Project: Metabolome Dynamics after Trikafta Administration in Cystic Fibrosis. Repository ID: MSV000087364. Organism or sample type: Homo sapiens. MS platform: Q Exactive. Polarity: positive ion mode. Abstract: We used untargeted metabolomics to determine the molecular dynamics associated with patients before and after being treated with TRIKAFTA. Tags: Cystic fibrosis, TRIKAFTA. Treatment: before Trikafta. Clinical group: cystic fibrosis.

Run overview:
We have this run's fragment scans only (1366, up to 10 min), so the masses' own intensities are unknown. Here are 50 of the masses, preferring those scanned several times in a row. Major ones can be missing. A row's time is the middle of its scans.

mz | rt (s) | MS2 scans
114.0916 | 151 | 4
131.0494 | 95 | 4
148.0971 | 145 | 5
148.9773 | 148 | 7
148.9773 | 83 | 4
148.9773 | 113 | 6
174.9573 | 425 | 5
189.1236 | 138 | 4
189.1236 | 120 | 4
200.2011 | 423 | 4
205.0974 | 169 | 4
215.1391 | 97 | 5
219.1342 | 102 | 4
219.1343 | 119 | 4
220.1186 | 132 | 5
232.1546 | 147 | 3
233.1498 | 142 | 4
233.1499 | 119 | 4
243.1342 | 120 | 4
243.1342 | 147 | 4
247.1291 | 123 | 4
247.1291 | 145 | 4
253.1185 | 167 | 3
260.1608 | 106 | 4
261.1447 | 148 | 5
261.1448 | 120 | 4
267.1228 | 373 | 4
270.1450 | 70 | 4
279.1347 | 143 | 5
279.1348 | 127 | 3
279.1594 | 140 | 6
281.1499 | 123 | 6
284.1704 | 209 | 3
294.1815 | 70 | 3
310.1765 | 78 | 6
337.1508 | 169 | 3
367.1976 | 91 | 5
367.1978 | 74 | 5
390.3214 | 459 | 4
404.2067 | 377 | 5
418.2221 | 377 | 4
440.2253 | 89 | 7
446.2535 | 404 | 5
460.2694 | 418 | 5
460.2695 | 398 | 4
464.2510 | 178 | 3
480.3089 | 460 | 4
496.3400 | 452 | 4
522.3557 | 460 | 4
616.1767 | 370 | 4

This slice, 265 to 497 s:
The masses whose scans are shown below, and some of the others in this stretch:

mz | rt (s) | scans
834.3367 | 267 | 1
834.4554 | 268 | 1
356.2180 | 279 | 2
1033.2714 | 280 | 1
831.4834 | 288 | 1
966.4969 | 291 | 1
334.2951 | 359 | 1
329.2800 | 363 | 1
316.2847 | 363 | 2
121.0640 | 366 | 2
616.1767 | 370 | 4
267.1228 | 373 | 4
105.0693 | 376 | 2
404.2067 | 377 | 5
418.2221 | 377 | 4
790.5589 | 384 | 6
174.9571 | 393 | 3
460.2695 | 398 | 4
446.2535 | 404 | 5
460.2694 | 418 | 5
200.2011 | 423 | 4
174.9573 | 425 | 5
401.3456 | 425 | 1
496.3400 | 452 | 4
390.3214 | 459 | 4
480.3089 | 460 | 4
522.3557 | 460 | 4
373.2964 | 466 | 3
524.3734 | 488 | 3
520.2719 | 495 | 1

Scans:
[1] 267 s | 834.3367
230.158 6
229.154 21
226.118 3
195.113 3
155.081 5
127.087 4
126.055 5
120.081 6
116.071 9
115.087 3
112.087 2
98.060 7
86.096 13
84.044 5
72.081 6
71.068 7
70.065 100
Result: Small ions: 126.055 C6H8NO2+, 120.081 C8H10N+, 116.071 C5H10NO2+, 98.060 C5H8NO+, 86.096 C5H12N+, 72.081 C4H10N+, 70.065 C4H8N+. Often a marker: 70.065 (proline immonium); isomers are possible. Formula: undetermined. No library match.

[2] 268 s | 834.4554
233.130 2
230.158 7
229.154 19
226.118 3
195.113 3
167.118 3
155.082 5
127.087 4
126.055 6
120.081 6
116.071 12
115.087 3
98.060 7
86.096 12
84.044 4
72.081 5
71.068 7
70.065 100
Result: Tentative composition C47H60N7O7+. Estimated probability 0.54.
Peak assignments: 229.154 C11H21N2O3+; 155.082 C7H11N2O2+; 127.087 C6H11N2O+; 126.055 C6H8NO2+; 120.081 C8H10N+; 116.071 C5H10NO2+; 98.060 C5H8NO+; 86.096 C5H12N+; 84.044 C4H6NO+; 72.081 C4H10N+; 70.065 C4H8N+

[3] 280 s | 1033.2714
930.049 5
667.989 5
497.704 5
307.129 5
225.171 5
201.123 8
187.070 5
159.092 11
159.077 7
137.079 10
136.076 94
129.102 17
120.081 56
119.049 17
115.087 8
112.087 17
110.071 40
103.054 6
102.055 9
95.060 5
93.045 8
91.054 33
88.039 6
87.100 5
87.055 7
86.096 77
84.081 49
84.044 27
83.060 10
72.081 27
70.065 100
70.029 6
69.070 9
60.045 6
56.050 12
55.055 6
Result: Small ions: 159.092 C10H11N2+, 159.077 C6H11N2O3+, 136.076 C8H10NO+, 129.102 C6H13N2O+, 120.081 C8H10N+, 115.087 C5H11N2O+, 112.087 C5H10N3+, 110.071 C5H8N3+, 103.054 C8H7+, 102.055 C4H8NO2+, 93.045 C5H5N2+, 91.054 C7H7+, 88.039 C3H6NO2+, 87.055 C3H7N2O+, 86.096 C5H12N+, 84.081 C5H10N+, 84.044 C4H6NO+, 83.060 C4H7N2+, 72.081 C4H10N+, 70.065 C4H8N+, 70.029 C3H4NO+, 69.070 C5H9+, 60.045 C2H6NO+, 56.050 C3H6N+, 55.055 C4H7+. Often a marker: 136.076 (tyrosine immonium), 120.081 (phenylalanine immonium), 110.071 (histidine immonium); isomers are possible. Formula: undetermined. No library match.

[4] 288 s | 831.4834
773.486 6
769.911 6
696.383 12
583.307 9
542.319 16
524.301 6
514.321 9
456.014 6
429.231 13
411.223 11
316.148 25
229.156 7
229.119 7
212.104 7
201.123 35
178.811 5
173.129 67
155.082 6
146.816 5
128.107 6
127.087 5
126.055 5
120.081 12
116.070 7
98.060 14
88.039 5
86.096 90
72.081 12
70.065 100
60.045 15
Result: Small ions: 173.129 C8H17N2O2+, 155.082 C7H11N2O2+, 128.107 C7H14NO+, 126.055 C6H8NO2+, 120.081 C8H10N+, 116.070 C5H10NO2+, 98.060 C5H8NO+, 86.096 C5H12N+, 72.081 C4H10N+, 70.065 C4H8N+, 60.045 C2H6NO+. Often a marker: 86.096 (leucine or isoleucine immonium), 70.065 (proline immonium); isomers are possible. Formula: undetermined. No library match.

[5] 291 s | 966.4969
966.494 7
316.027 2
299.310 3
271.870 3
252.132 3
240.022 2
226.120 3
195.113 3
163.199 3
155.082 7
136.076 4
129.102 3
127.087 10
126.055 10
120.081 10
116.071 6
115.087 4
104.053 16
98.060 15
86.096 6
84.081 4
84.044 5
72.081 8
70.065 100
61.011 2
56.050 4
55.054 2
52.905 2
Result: Small ions: 155.082 C7H11N2O2+, 127.087 C6H11N2O+, 126.055 C6H8NO2+, 120.081 C8H10N+, 116.071 C5H10NO2+, 98.060 C5H8NO+, 86.096 C5H12N+, 72.081 C4H10N+, 70.065 C4H8N+. Often a marker: 70.065 (proline immonium); isomers are possible. Formula: undetermined. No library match.

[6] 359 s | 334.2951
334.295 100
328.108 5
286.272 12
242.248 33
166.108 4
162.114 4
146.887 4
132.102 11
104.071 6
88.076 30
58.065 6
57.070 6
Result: Likely formula C18H39NO4 ([M+H]+, ion C18H40NO4+). Estimated probability 0.83.
Peak assignments: 334.295 precursor; 242.248 C15H32NO+ loss of C3H8O3; 166.108 C6H16NO4+ loss of C12H24; 132.102 C6H14NO2+; 104.071 C4H10NO2+; 88.076 C4H10NO+; 58.065 C3H8N+; 57.070 C4H9+
Possible structures for C18H39NO4 [M+H]+ (probability): CCCCCCCCCCCC[N+]([O-])(CCO)CCOCCO (in silico) 0.12; 3-[2,3-dihydroxypropyl(dodecyl)amino]propane-1,2-diol, CCCCCCCCCCCCN(CC(O)CO)CC(O)CO 0.12; other 0.76

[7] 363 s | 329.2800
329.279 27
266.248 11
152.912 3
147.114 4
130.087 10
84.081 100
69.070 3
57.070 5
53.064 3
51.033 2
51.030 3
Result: [M+H]+ of C18H36N2O3; a weak lead is Lauroyl Lysine, CCCCCCCCCCCC(=O)NCCCCC(N)C(=O)O or something close to it. Estimated probability 0.64.
Peak assignments: 329.279 precursor; 266.248 C17H32NO+ loss of CH5NO2; 147.114 C6H15N2O2+ loss of C12H22O; 130.087 C6H12NO2+ loss of C12H25NO; 84.081 C5H10N+; 57.070 C4H9+

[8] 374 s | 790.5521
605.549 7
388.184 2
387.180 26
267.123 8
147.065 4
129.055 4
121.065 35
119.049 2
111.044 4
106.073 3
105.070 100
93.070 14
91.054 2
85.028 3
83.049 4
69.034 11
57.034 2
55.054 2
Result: Small ions: 121.065 C8H9O+, 105.070 C8H9+, 93.070 C7H9+, 69.034 C4H5O+. Formula: undetermined. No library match.

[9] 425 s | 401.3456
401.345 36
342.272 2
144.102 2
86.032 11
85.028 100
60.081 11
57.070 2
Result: Ion formula C23H46NO4+; adduct and structure open. Estimated probability 0.98. Class: Fatty Acyls. What was isolated is the M+1 isotope of that ion.

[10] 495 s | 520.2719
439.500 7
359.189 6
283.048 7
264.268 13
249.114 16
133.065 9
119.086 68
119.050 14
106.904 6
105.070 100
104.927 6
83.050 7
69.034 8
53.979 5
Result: Small ions: 105.070 C8H9+, 83.050 C5H7O+, 69.034 C4H5O+. Formula: undetermined. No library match.

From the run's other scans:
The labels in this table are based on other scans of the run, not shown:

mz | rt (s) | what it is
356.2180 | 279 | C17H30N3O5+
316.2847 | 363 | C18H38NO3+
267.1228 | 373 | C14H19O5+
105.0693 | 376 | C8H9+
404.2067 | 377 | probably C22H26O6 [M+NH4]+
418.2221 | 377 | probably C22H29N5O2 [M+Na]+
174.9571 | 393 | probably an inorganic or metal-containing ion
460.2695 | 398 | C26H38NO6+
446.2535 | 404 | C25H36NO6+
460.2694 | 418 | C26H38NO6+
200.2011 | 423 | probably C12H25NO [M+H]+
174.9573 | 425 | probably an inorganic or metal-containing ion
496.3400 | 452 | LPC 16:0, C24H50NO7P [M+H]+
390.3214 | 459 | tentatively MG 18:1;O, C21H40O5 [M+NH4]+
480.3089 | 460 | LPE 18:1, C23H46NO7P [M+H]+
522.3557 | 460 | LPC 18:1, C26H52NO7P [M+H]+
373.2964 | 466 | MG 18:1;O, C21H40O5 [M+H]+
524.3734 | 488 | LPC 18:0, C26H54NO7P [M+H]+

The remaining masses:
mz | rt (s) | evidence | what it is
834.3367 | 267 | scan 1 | unknown
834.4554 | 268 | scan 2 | tentatively C47H60N7O7+
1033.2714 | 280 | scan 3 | unknown
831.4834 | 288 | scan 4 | unknown
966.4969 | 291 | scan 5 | unknown
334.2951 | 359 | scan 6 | probably C18H39NO4 [M+H]+
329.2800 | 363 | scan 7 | tentatively Lauroyl Lysine or an isomer, C18H36N2O3 [M+H]+
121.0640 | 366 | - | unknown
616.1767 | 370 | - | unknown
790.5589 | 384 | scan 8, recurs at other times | unknown (perhaps background, or a peak's tail)
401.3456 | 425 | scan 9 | perhaps an isotope peak of C23H46NO4+
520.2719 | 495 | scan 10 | unknown